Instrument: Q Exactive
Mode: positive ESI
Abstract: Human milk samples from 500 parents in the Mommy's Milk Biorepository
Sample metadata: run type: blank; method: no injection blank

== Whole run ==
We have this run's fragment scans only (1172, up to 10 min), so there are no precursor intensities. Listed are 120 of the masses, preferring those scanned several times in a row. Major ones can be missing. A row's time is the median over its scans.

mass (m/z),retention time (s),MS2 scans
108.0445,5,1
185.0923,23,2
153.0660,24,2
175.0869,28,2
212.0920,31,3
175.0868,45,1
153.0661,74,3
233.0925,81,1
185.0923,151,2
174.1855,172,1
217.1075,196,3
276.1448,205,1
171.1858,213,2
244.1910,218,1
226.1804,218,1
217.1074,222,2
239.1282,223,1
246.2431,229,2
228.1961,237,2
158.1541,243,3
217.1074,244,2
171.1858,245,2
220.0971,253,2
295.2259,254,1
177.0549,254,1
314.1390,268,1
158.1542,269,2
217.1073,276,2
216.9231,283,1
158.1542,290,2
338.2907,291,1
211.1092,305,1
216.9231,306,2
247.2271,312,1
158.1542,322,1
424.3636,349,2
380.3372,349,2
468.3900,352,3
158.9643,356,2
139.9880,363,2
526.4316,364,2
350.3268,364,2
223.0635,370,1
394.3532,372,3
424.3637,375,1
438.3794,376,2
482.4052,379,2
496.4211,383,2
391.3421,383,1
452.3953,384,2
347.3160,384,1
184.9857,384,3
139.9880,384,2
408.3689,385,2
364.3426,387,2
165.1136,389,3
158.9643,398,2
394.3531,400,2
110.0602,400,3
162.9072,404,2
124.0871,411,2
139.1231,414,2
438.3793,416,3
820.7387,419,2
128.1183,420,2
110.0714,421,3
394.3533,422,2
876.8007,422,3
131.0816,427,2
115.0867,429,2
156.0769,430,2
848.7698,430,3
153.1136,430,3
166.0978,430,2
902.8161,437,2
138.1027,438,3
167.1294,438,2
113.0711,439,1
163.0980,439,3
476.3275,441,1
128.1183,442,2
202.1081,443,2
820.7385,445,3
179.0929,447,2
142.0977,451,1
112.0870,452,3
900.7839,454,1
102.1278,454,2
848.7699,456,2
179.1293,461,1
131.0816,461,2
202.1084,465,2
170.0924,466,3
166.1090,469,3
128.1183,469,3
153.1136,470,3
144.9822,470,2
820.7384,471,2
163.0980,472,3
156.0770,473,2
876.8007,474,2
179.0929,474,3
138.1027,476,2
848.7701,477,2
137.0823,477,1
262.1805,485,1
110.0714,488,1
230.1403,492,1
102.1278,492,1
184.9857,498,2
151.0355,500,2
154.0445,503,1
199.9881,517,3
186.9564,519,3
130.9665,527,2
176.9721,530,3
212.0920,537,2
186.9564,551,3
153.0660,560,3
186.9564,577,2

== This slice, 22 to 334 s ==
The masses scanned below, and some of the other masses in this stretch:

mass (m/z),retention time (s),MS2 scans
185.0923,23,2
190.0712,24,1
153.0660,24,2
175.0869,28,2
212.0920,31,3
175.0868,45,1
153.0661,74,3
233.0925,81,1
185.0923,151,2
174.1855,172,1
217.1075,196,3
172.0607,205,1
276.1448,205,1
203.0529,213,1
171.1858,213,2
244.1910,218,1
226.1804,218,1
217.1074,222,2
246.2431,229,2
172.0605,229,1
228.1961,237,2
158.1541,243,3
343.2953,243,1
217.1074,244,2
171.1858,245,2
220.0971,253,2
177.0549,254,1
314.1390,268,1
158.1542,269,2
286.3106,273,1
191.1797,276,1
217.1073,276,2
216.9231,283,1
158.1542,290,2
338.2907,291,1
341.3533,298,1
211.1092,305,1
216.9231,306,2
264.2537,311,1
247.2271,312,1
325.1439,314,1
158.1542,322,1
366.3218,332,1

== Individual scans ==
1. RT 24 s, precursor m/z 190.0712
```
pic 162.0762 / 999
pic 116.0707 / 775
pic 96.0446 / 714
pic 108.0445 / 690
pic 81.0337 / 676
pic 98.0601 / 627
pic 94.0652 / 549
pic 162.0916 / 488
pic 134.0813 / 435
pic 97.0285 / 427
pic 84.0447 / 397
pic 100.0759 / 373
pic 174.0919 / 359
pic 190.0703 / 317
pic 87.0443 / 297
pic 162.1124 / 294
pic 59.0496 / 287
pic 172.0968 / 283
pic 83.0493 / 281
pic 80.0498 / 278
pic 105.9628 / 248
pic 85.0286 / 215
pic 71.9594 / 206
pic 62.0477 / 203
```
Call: Composition C7H12NO5+; not identified further. Estimated probability 0.98.
Structure candidates for C7H11NO5 [M+H]+, most likely first:
20% 2,3,4,5,6-pentahydroxycyclohexane-1-carbonitrile, N#CC1C(O)C(O)C(O)C(O)C1O
10% 2-[(2R,3R,4S,5R)-3,4,5,6-tetrahydroxyoxan-2-yl]acetonitrile, N#CCC1OC(O)C(O)C(O)C1O
5% 3,4,5-trihydroxy-6-(hydroxymethyl)oxane-2-carbonitrile, N#CC1OC(CO)C(O)C(O)C1O
4% OCC1(O)C(O)C(O)C2OC=NC21
61% none of these
Assigned peaks:
190.0703 C7H12NO5+ precursor
162.0762 C6H12NO4+
134.0813 C5H12NO3+
116.0707 C5H10NO2+
108.0445 C6H6NO+
100.0759 C5H10NO+
98.0601 C5H8NO+
97.0285 C5H5O2+
96.0446 C5H6NO+
94.0652 C6H8N+
87.0443 C4H7O2+
85.0286 C4H5O2+
84.0447 C4H6NO+
83.0493 C5H7O+
81.0337 C5H5O+
80.0498 C5H6N+
59.0496 C3H7O+

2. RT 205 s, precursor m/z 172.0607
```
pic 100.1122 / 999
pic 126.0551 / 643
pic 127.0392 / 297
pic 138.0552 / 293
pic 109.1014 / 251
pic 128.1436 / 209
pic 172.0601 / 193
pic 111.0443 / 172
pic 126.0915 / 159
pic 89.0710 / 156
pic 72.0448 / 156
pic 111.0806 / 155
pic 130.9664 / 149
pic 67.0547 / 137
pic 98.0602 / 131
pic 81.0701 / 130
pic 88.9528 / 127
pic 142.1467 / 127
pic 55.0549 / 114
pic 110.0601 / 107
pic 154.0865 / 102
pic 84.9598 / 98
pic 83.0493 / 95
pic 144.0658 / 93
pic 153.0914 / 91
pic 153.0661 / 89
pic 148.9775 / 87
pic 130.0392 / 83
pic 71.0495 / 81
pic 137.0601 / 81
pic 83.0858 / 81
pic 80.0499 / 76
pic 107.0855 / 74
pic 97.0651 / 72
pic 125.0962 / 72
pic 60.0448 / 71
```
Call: Composition C7H10NO4+; not identified further. Another ion of the same compound would help confirm this.

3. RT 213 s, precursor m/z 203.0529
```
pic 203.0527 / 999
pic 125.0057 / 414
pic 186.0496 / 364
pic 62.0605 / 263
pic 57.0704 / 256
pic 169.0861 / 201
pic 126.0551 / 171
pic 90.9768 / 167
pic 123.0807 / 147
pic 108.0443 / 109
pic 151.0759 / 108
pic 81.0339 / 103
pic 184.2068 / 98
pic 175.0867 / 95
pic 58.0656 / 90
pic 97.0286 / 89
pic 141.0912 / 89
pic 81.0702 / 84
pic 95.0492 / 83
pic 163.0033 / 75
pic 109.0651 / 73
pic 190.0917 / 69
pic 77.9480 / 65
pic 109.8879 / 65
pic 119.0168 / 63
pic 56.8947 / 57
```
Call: Tentative composition C12H11OS+. The call may need more than this one scan.

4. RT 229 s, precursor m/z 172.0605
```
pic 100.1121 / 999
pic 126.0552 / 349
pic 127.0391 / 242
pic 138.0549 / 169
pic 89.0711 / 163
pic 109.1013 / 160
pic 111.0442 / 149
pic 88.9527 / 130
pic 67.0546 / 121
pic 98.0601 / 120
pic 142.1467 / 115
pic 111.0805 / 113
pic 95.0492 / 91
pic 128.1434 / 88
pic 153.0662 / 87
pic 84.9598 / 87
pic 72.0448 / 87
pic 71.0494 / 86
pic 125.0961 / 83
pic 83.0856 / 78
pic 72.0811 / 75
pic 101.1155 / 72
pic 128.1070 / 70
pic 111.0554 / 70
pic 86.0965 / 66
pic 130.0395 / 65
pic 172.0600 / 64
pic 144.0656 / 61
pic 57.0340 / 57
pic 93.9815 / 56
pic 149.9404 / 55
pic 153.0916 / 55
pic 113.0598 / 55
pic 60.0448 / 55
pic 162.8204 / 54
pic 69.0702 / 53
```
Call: Composition C7H10NO4+; not identified further. Another ion of the same compound would help confirm this.

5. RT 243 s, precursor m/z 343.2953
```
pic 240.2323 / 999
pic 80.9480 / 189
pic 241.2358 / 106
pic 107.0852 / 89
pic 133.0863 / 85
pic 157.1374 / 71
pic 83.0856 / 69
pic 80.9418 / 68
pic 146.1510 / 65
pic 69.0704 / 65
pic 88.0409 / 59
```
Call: Composition C19H39N2O3+; not identified further. Estimated probability 0.99. Likely class: Carboxylic acids and derivatives.
Assigned peaks:
240.2323 C15H30NO+
107.0852 C8H11+
83.0856 C6H11+
69.0704 C5H9+

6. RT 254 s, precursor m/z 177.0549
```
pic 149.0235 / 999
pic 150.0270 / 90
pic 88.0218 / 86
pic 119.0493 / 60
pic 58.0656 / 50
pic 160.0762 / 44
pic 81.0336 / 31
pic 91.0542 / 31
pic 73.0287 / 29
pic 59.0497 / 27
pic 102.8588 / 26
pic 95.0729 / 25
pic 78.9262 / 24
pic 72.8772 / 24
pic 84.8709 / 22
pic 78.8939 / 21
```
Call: Composition C10H9O3+; not identified further. Possibly formed in the source. Estimated probability 0.97.
Assigned peaks:
149.0235 C8H5O3+
119.0493 C8H7O+

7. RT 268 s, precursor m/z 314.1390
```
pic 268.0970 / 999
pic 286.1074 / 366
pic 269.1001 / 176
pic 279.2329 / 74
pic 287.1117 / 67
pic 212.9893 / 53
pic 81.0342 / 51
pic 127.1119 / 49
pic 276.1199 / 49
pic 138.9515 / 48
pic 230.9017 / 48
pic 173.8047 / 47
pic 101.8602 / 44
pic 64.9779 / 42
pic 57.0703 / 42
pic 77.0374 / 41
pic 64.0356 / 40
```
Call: [M+H]+ of C18H19NO4, probably Coumarin 314, CCOC(=O)c1cc2cc3c4c(c2oc1=O)CCCN4CCC3. Estimated probability 0.84. Likely class: Coumarins and derivatives. This scan alone may not settle the call.
Structure candidates for C18H19NO4 [M+H]+, most likely first:
84% Coumarin 314, CCOC(=O)c1cc2cc3c4c(c2oc1=O)CCCN4CCC3
16% none of these
Assigned peaks:
286.1074 C16H16NO4+
268.0970 C16H14NO3+
127.1119 C8H15O+
81.0342 C5H5O+
57.0703 C4H9+

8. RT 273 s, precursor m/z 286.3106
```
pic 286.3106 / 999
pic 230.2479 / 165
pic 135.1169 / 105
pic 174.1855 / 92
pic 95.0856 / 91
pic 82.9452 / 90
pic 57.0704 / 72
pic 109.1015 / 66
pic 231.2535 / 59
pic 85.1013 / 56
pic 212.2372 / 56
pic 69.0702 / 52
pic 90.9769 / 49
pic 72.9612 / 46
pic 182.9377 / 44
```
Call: Composition C18H40NO+; not identified further. Estimated probability 0.93.
Assigned peaks:
286.3106 C18H40NO+ precursor
230.2479 C14H32NO+
212.2372 C14H30N+
174.1855 C10H24NO+
109.1015 C8H13+
95.0856 C7H11+
85.1013 C6H13+
69.0702 C5H9+
57.0704 C4H9+

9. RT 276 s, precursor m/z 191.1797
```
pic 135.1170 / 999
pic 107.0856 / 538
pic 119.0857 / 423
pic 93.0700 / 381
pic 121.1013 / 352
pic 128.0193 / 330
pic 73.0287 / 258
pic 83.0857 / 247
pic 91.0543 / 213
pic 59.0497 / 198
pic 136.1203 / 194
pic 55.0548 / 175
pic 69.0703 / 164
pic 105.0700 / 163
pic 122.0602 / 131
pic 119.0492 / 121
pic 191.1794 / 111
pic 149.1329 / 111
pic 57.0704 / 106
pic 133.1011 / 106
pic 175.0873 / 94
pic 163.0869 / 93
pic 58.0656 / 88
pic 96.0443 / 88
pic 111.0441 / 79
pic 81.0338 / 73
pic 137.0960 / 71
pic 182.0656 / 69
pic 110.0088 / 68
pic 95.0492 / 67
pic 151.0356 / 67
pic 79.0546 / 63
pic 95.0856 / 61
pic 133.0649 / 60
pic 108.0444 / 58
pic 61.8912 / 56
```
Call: Composition C14H23+; not identified further. Possibly formed in the source. Estimated probability 1.00.
Assigned peaks:
191.1794 C14H23+ precursor
149.1329 C11H17+
135.1170 C10H15+
133.1011 C10H13+
121.1013 C9H13+
119.0857 C9H11+
107.0856 C8H11+
105.0700 C8H9+
95.0856 C7H11+
93.0700 C7H9+
91.0543 C7H7+
83.0857 C6H11+
79.0546 C6H7+
69.0703 C5H9+
57.0704 C4H9+
55.0548 C4H7+

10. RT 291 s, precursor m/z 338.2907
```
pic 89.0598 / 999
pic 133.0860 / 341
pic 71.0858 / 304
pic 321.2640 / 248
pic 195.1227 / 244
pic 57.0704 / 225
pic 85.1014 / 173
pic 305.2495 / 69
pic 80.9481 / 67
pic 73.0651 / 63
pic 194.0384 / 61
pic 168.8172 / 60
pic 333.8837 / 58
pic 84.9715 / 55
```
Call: Likely formula C17H36O5 ([M+NH4]+, ion C17H40NO5+). Estimated probability 0.97. Likely class: Organooxygen compounds.
Structure candidates for C17H36O5 [M+NH4]+, most likely first:
29% 2-[2-[2-(2-nonoxyethoxy)ethoxy]ethoxy]ethanol, CCCCCCCCCOCCOCCOCCOCCO
18% 2-[2-[2-[2-(7-methyloctoxy)ethoxy]ethoxy]ethoxy]ethanol, CC(C)CCCCCCOCCOCCOCCOCCO
9% 2-[2-[2-[2-(6-methyloctoxy)ethoxy]ethoxy]ethoxy]ethanol, CCC(C)CCCCCOCCOCCOCCOCCO
44% none of these
Assigned peaks:
321.2640 C17H37O5+
195.1227 C8H19O5+
85.1014 C6H13+
73.0651 C4H9O+
71.0858 C5H11+
57.0704 C4H9+

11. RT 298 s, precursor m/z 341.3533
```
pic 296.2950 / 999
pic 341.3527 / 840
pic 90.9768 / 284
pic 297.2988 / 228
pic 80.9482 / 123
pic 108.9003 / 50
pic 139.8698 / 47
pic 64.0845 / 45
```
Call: Likely formula C21H44N2O ([M+H]+, ion C21H45N2O+). Estimated probability 0.91.
Structure candidates for C21H44N2O [M+H]+, most likely first:
45% N-[3-(dimethylamino)propyl]hexadecanamide, CCCCCCCCCCCCCCCC(=O)NCCCN(C)C
8% N-[2-(dimethylamino)ethyl]heptadecanamide, CCCCCCCCCCCCCCCCC(=O)NCCN(C)C
47% none of these
Assigned peaks:
341.3527 C21H45N2O+ precursor
296.2950 C19H38NO+

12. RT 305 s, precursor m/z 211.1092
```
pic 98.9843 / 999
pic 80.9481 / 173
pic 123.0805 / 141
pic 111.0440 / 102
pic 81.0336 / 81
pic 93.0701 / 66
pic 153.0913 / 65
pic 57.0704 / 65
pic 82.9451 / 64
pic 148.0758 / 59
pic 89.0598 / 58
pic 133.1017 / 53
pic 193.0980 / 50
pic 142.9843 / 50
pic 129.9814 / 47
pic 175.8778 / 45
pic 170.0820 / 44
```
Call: Likely formula C8H19O4P ([M+H]+, ion C8H20O4P+). Estimated probability 0.96. Likely class: Organic phosphoric acids and derivatives.
Assigned peaks:
123.0805 C8H11O+
98.9843 H4O4P+
93.0701 C7H9+
81.0336 C5H5O+
57.0704 C4H9+

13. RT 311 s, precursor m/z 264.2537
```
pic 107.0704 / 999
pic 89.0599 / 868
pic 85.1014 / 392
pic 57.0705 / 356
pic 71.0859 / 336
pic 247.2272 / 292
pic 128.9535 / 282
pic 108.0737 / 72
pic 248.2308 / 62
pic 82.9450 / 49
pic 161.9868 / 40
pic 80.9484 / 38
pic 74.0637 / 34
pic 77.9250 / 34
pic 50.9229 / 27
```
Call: Likely formula C14H30O3 ([M+NH4]+, ion C14H34NO3+). Estimated probability 0.97. Likely class: Organooxygen compounds.
Structure candidates for C14H30O3 [M+NH4]+, most likely first:
40% 2-(2-decoxyethoxy)ethanol, CCCCCCCCCCOCCOCCO
9% 2-[2-(8-methylnonoxy)ethoxy]ethanol, CC(C)CCCCCCCOCCOCCO
4% 2-[2-(7-methylnonoxy)ethoxy]ethanol, CCC(C)CCCCCCOCCOCCO
3% 2-[2-(3-methylnonoxy)ethoxy]ethanol, CCCCCCC(C)CCOCCOCCO
44% none of these
Assigned peaks:
247.2272 C14H31O3+
107.0704 C4H11O3+
85.1014 C6H13+
71.0859 C5H11+
57.0705 C4H9+

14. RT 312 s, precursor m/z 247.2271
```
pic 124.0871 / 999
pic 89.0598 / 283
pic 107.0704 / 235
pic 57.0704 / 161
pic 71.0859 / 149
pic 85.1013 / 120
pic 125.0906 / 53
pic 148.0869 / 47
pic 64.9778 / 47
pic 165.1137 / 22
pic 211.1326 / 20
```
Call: Comes out with scan 13, and together they fit one molecule, C14H30O3, as [M+NH4]+ there and [M+H]+ here. That would make the ion C14H31O3+.

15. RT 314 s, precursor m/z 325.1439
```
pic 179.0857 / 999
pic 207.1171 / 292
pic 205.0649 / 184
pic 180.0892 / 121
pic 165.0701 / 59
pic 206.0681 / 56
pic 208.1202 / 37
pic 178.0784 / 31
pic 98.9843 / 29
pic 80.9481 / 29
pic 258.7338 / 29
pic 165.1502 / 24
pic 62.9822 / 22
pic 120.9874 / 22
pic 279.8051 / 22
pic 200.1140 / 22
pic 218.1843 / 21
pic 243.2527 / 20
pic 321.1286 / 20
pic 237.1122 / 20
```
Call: Likely formula C20H20O4 ([M+H]+, ion C20H21O4+). Estimated probability 0.96.
Assigned peaks:
207.1171 C16H15+
205.0649 C15H9O+
179.0857 C14H11+
165.0701 C13H9+

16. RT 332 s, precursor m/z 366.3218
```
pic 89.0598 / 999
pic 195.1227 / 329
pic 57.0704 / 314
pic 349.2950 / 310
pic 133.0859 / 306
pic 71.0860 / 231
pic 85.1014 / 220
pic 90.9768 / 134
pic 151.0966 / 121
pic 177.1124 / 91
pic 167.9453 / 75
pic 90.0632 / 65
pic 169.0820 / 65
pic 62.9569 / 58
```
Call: Likely formula C19H40O5 ([M+NH4]+, ion C19H44NO5+). Estimated probability 0.98. Likely class: Organooxygen compounds.
Structure candidates for C19H40O5 [M+NH4]+, most likely first:
50% 2-[2-[2-(2-undecoxyethoxy)ethoxy]ethoxy]ethanol, CCCCCCCCCCCOCCOCCOCCOCCO
4% 2-[2-[2-[2-(9-methyldecoxy)ethoxy]ethoxy]ethoxy]ethanol, CC(C)CCCCCCCCOCCOCCOCCOCCO
46% none of these
Assigned peaks:
349.2950 C19H41O5+
195.1227 C8H19O5+
151.0966 C6H15O4+
85.1014 C6H13+
71.0860 C5H11+
57.0704 C4H9+

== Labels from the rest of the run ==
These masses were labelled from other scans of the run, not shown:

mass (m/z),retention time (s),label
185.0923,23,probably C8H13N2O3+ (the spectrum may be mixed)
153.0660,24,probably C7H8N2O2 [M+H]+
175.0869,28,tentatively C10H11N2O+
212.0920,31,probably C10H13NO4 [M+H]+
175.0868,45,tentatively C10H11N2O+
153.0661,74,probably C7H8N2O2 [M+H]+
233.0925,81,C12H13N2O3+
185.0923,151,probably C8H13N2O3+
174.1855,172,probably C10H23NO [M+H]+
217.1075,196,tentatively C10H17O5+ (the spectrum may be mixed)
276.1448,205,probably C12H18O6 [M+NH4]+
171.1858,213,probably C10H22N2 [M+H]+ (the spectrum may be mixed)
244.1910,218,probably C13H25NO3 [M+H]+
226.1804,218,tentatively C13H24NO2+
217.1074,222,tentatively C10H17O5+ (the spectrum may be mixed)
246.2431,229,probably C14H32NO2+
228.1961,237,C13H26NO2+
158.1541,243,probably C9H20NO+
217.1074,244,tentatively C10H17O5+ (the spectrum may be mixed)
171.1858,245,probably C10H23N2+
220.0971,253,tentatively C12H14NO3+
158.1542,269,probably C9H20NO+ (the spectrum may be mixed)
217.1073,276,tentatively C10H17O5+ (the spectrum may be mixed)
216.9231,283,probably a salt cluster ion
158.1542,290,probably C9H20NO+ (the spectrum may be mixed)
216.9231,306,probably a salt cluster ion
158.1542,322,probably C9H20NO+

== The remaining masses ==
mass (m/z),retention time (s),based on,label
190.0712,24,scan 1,C7H12NO5+
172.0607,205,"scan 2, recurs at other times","probably C7H10NO4+ (perhaps background, or a peak's tail)"
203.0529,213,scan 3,tentatively C12H11OS+
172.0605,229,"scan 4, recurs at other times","probably C7H10NO4+ (perhaps background, or a peak's tail)"
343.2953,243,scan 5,C19H39N2O3+
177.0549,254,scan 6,probably C10H9O3+
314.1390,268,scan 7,"likely Coumarin 314, C18H19NO4 [M+H]+, usually a lab contaminant"
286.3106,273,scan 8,C18H40NO+
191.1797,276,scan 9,C14H23+
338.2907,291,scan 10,probably C17H36O5 [M+NH4]+
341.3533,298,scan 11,probably C21H44N2O [M+H]+
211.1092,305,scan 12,probably C8H19O4P [M+H]+
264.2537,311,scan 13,probably C14H30O3 [M+NH4]+
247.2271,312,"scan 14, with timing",probably [M+H]+ of the molecule that gives 264.2537 (C14H30O3)
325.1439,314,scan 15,probably C20H20O4 [M+H]+
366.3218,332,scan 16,probably C19H40O5 [M+NH4]+

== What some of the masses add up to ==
- At 311 s, 2 masses probably come from one molecule, C14H30O3: 264.2537 [M+NH4]+ and 247.2271 [M+H]+.